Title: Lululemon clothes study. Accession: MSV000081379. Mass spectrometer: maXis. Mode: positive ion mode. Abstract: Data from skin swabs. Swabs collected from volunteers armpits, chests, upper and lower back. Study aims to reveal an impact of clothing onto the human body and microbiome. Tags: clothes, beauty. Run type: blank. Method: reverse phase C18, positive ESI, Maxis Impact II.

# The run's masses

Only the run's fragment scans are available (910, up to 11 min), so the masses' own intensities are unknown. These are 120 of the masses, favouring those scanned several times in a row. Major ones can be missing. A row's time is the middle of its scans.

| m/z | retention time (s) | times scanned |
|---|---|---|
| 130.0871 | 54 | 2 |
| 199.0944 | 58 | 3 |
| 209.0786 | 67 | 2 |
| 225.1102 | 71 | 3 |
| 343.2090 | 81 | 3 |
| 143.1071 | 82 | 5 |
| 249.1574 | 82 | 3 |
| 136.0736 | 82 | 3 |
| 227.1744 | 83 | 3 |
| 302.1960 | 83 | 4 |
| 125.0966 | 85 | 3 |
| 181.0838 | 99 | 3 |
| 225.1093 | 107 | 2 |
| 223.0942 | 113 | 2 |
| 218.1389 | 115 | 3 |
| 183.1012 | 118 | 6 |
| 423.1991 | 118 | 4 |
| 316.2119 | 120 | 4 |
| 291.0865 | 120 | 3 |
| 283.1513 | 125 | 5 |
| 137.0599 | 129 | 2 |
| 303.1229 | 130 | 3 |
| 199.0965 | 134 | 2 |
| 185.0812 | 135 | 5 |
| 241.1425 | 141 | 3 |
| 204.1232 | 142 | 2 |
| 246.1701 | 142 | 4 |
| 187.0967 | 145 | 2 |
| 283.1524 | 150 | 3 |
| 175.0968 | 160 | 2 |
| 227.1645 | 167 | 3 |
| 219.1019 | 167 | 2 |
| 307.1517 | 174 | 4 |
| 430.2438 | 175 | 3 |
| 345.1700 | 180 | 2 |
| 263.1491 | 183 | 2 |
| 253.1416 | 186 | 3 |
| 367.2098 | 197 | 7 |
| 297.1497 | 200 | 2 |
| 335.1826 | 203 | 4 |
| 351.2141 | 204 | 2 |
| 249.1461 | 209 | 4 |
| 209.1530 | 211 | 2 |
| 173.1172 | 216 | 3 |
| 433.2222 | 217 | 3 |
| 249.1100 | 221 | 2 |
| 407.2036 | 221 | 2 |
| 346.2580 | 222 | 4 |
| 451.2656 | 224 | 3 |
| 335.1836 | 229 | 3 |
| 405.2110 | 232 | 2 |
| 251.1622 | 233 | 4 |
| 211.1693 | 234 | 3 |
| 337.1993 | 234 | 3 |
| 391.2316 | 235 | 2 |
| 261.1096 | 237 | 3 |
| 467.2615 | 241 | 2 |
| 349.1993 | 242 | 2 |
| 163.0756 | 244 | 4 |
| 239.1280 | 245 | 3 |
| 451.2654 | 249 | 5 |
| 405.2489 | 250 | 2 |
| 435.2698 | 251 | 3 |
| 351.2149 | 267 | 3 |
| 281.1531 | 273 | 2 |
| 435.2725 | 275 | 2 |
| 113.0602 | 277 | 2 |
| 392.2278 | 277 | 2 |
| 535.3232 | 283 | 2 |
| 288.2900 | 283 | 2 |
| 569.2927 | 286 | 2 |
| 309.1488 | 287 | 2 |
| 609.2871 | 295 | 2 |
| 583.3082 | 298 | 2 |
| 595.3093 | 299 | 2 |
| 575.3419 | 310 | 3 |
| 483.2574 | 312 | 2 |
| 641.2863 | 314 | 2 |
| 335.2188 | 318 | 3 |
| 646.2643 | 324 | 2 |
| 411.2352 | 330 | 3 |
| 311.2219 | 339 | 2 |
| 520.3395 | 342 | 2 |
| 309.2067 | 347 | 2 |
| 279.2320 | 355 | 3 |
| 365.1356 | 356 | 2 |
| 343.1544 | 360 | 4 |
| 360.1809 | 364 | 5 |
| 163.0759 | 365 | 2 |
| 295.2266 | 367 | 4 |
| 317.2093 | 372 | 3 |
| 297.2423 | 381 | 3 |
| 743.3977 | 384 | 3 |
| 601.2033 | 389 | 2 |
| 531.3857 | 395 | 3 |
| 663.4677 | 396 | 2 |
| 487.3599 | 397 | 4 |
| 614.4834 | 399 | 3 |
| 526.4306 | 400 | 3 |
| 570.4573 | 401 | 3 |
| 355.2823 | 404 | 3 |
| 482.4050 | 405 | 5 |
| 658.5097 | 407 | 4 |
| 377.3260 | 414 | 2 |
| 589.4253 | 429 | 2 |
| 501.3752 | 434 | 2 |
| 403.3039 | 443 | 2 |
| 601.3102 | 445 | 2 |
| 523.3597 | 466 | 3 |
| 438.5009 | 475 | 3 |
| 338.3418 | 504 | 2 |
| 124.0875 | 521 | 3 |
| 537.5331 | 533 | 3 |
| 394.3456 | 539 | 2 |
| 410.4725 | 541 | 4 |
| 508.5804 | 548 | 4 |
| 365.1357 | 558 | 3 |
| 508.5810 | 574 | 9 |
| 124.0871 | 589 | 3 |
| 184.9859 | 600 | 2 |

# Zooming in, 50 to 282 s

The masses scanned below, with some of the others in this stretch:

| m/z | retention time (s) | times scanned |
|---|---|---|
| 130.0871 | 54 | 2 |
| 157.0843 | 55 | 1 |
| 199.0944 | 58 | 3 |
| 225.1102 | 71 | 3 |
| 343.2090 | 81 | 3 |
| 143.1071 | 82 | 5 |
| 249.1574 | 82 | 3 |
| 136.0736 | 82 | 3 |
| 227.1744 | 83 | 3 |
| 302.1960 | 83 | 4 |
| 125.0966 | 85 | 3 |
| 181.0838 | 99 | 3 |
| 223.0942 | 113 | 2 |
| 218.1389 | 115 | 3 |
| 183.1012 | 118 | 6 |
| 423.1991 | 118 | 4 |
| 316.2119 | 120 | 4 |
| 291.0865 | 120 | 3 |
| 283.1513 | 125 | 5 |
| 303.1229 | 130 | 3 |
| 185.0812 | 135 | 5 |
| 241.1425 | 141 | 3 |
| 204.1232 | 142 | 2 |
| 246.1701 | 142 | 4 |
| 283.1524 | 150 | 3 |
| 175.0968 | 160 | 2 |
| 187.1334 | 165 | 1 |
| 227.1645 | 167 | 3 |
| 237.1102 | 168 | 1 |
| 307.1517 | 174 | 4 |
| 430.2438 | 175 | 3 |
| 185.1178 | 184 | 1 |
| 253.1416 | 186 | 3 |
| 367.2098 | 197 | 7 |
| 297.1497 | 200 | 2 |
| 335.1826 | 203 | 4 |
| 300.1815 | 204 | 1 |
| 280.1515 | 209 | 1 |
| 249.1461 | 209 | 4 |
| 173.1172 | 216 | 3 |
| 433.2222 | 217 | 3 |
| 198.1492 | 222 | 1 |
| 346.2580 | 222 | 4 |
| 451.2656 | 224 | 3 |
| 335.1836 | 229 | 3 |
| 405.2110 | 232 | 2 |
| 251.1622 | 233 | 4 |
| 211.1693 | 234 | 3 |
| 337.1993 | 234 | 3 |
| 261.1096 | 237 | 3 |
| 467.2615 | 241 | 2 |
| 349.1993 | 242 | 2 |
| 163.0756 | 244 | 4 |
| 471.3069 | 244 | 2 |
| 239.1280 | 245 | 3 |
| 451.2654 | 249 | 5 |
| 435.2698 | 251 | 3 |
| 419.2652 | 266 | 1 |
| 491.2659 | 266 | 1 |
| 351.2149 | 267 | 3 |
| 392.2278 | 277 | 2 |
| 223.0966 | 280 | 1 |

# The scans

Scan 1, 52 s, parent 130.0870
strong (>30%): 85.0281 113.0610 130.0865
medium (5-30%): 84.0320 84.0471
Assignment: Ion formula probably C6H12NO2+. (p = 0.69).
Peaks:
  85.0281 C4H5O2+ loss of C2H7N
  113.0610 C6H9O2+ loss of NH3
  130.0865 precursor

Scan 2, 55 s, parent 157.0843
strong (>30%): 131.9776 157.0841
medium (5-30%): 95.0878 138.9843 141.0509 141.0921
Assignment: Ion formula probably C6H14NaO3+. This scan alone may not settle the call.

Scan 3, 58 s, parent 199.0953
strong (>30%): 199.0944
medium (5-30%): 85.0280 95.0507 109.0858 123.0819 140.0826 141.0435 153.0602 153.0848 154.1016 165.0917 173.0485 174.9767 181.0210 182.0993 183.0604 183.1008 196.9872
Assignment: Ion formula probably C10H15O4+. This scan alone may not settle the call.

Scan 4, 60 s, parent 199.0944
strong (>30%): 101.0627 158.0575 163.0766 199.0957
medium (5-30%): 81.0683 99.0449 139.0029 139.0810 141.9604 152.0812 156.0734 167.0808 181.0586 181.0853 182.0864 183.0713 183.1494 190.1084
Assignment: Ion formula probably C10H15O4+. This scan alone may not settle the call. Some main peaks are unassigned, so the spectrum may be mixed.

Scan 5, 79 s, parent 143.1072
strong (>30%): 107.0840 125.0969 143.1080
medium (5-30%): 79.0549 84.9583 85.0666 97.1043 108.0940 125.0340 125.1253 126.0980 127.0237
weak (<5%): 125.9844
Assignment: C8H15O2+; most likely C8H14O2 as [M+H]+. No structure assigned. (p = 0.80). Class: Lactones. This scan alone may not settle the call.
Peaks:
  79.0549 C6H7+
  85.0666 C5H9O+ loss of C3H6O
  107.0840 C8H11+ loss of 2 H2O
  125.0969 C8H13O+ loss of H2O
  143.1080 precursor
Candidates for C8H14O2 [M+H]+, with the chance of each:
  25% CCCC1CCCC(=O)O1
  6% gamma-Octanolactone, CCCCC1CCC(=O)O1
  5% 4,6-dimethyloxepan-2-one, CC1COC(=O)CC(C)C1
  64% not listed

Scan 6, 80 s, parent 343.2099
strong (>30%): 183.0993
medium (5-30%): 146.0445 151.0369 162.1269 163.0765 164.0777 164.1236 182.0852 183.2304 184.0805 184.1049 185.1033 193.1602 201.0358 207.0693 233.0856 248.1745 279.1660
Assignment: The ion is C16H32NaO6+. This scan alone may not settle the call. (p = 0.95).
Peaks:
  163.0765 C10H11O2+
  183.0993 C8H16NaO3+
  193.1602 C13H21O+
  201.0358 C6H10NaO6+

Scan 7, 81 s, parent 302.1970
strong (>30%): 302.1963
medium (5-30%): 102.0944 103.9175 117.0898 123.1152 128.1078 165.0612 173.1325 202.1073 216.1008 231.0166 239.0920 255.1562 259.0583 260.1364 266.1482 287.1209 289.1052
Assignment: The ion is C15H28NO5+. This scan alone may not settle the call.

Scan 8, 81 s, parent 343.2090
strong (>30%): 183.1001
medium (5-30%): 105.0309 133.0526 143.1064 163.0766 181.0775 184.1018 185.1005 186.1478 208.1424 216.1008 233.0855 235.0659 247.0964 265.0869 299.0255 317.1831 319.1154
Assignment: The ion is C16H32NaO6+. This scan alone may not settle the call. (p = 0.95).
Peaks:
  143.1064 C8H15O2+
  163.0766 C10H11O2+

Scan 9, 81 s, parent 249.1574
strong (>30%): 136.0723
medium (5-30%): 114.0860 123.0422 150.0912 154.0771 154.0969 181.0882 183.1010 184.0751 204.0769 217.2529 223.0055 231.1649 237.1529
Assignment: The ion is C12H22N2NaO2+. This scan alone may not settle the call. (p = 0.98).
Peaks:
  136.0723 C6H11NNaO+
  150.0912 C9H12NO+

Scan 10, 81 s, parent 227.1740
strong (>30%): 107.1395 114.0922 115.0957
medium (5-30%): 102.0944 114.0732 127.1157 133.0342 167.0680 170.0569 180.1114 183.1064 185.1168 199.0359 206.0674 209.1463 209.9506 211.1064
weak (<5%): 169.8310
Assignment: The ion is C12H23N2O2+. This scan alone may not settle the call. Some main peaks are unassigned, so the spectrum may be mixed.

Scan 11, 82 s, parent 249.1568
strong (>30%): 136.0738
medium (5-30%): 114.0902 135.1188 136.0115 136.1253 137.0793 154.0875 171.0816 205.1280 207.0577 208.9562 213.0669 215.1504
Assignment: The ion is C12H22N2NaO2+. This scan alone may not settle the call. (p = 0.98).
Peaks:
  114.0902 C6H12NO+
  135.1188 C10H15+
  136.0738 C6H11NNaO+
  154.0875 C8H12NO2+ loss of C4H10NNa

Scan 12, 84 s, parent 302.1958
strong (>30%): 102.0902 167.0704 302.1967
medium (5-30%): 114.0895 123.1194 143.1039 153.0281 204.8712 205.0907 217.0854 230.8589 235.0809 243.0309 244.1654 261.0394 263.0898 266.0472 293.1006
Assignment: The ion is C15H28NO5+. This scan alone may not settle the call. Some main peaks are unassigned, so the spectrum may be mixed.

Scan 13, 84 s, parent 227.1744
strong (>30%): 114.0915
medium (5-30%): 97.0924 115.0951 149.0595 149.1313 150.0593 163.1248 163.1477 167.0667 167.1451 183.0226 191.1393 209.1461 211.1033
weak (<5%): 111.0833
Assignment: The ion is C12H23N2O2+. This scan alone may not settle the call. (p = 0.95).
Peaks:
  114.0915 C6H12NO+
  149.1313 C11H17+ loss of CH6N2O2
  163.1248 C10H15N2+
  167.1451 C11H19O+ loss of CH4N2O

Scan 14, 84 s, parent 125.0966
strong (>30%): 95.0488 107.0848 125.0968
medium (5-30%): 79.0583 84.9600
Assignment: Appears at about the same time as scan 5, and the two masses fit one molecule, C8H14O2, as [M+H]+ there and [M+H-H2O]+ here. So this ion is probably C8H13O+.
Peaks:
  95.0488 C6H7O+ loss of C2H6
  107.0848 C8H11+ loss of H2O
  125.0968 precursor
Candidates for C8H12O [M+H]+, with the chance of each:
  10% 1-cyclohex-3-en-1-ylethanone, CC(=O)C1CC=CCC1
  8% 6-methylcyclohex-3-ene-1-carbaldehyde, CC1CC=CCC1C=O
  6% 5-ethenylcyclohex-2-en-1-ol, C=CC1CC=CC(O)C1
  3% 2-oxatricyclo[4.2.1.03,7]nonane, C1CC2OC3CC1C2C3
  73% not listed

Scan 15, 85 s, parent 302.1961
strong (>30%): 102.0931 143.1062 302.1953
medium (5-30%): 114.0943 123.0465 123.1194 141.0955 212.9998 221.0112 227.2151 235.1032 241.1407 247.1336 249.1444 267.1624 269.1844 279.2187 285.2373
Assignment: The ion is C15H28NO5+. This scan alone may not settle the call. Some main peaks are unassigned, so the spectrum may be mixed.

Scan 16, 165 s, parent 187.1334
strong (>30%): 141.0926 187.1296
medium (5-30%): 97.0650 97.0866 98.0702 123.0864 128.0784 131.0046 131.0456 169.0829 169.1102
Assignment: Ion formula probably C10H19O3+. This scan alone may not settle the call.

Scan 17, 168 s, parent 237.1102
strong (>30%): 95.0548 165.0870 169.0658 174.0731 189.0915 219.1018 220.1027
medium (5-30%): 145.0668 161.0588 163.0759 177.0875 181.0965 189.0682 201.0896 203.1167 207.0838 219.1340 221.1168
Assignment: The ion is C13H17O4+. This scan alone may not settle the call. Some main peaks are unassigned, so the spectrum may be mixed.

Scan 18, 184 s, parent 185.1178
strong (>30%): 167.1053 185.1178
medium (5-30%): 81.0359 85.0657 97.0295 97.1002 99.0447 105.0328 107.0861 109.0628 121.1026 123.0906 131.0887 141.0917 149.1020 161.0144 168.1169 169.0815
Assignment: C10H17O3+; most likely C10H16O3 as [M+H]+. No structure assigned. (p = 0.75).
Peaks:
  85.0657 C5H9O+
  97.0295 C5H5O2+ loss of C5H12O
  97.1002 C7H13+ loss of C3H4O3
  99.0447 C5H7O2+ loss of C5H10O
  105.0328 C7H5O+
  107.0861 C8H11+ loss of C2H6O3
  121.1026 C9H13+ loss of CH2O2 + H2O
  141.0917 C8H13O2+ loss of C2H4O
  167.1053 C10H15O2+ loss of H2O
  185.1178 precursor

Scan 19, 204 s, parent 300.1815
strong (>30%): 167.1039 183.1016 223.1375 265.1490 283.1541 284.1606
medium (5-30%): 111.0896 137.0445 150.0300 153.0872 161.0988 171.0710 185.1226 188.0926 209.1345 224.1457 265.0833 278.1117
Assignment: Ion formula probably C15H26NO5+. This scan alone may not settle the call. Some main peaks are unassigned, so the spectrum may be mixed.

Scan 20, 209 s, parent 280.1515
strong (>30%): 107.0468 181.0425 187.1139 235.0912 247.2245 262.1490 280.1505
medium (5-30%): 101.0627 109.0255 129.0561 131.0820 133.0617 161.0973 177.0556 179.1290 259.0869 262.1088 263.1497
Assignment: Ion formula probably C13H23NNaO4+. Another ion of the same compound would help confirm this.

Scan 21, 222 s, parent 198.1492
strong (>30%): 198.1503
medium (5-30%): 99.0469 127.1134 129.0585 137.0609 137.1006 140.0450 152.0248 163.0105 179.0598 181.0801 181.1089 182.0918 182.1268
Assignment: Ion formula probably C11H20NO2+. This scan alone may not settle the call. Some main peaks are unassigned, so the spectrum may be mixed.

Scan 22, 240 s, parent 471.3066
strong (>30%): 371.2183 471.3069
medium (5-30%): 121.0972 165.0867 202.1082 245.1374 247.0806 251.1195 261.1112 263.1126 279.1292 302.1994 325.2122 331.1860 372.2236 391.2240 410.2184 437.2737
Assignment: Ranked ion formulas (unconfirmed): C24H43N2O7+ 0.09. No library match.

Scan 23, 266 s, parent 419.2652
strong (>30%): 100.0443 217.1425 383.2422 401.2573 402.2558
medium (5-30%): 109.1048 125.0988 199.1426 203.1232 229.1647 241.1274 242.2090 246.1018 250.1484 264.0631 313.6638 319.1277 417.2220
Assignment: Losses from the precursor: H2O to 401.2573, 2 H2O to 383.2422. No confident formula. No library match.

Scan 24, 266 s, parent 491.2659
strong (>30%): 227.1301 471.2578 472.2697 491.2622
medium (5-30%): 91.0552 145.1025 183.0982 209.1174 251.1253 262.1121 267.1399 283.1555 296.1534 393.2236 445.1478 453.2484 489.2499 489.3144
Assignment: Losses from the precursor: HF to 471.2578. No confident formula. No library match.

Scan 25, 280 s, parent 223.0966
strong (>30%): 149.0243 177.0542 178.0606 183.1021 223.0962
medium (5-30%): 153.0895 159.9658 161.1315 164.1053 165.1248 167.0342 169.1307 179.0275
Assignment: C12H15O4+; most likely C12H14O4 as [M+H]+. No structure assigned. (p = 0.82).
Peaks:
  149.0243 C8H5O3+ loss of C4H10O
  153.0895 C9H13O2+ loss of C3H2O2
  167.0342 C8H7O4+ loss of C4H8
  177.0542 C10H9O3+ loss of C2H6O
  223.0962 precursor
Candidates for C12H14O4 [M+H]+, with the chance of each:
  44% Diethyl phthalate, CCOC(=O)c1ccccc1C(=O)OCC
  4% 2,2-diethoxy-1-benzofuran-3-one, CCOC1(OCC)Oc2ccccc2C1=O
  52% not listed

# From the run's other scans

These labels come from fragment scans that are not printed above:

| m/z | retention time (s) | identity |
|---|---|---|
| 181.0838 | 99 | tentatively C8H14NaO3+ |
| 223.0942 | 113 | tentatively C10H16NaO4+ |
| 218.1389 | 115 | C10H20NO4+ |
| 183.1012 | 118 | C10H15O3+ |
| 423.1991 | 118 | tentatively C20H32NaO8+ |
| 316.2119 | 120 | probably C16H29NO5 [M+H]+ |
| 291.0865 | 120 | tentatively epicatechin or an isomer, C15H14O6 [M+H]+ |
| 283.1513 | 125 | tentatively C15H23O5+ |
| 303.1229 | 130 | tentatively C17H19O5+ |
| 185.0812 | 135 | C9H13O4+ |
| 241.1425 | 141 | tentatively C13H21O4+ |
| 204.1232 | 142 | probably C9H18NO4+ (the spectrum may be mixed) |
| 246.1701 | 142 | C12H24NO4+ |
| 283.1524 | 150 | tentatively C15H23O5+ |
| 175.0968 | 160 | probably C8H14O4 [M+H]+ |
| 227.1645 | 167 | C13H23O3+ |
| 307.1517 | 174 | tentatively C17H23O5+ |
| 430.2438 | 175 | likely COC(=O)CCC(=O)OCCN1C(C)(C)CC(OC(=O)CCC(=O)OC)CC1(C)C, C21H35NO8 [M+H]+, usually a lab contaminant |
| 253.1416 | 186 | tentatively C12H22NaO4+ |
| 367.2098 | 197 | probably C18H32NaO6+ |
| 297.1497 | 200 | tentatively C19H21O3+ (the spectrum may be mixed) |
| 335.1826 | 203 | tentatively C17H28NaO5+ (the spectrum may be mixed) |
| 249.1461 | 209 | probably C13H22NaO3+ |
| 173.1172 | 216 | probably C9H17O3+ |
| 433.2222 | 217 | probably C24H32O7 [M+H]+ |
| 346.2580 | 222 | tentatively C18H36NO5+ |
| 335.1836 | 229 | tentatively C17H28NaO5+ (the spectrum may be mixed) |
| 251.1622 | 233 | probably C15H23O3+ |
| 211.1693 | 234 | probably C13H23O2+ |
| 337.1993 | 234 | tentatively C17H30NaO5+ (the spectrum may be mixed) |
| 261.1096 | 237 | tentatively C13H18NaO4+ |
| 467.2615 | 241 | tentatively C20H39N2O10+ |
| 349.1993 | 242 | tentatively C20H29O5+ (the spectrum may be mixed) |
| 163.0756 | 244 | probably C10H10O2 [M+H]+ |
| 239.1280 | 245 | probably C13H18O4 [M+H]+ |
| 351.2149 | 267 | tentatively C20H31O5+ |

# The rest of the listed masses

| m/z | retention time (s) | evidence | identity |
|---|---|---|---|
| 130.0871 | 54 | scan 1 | tentatively C6H12NO2+ |
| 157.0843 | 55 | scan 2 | tentatively C6H14NaO3+ |
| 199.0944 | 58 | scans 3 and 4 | tentatively C10H15O4+ |
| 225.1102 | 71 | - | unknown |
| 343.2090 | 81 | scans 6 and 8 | probably C16H32NaO6+ |
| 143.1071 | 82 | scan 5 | probably C8H14O2 [M+H]+ |
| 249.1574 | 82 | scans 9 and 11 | probably C12H22N2NaO2+ |
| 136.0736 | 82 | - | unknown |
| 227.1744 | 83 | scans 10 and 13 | probably C12H23N2O2+ (the spectrum may be mixed) |
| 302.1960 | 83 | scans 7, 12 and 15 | probably C15H28NO5+ |
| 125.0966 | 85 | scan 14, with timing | probably [M+H-H2O]+ of the molecule that gives 143.1071 (C8H14O2) |
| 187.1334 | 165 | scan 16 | tentatively C10H19O3+ |
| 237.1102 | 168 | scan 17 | probably C13H17O4+ (the spectrum may be mixed) |
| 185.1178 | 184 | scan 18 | probably C10H16O3 [M+H]+ |
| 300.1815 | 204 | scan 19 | tentatively C15H26NO5+ (the spectrum may be mixed) |
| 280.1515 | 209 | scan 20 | tentatively C13H23NNaO4+ |
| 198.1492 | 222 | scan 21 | tentatively C11H20NO2+ (the spectrum may be mixed) |
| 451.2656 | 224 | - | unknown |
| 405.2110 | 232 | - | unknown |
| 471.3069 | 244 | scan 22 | unknown |
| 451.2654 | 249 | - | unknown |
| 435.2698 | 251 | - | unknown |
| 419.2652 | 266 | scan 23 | unknown |
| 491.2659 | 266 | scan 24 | unknown |
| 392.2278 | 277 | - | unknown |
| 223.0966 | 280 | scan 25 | probably C12H14O4 [M+H]+ |

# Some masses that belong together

- At 82 s, 2 masses probably come from one molecule, C8H14O2: 143.1071 [M+H]+ and 125.0966 [M+H-H2O]+.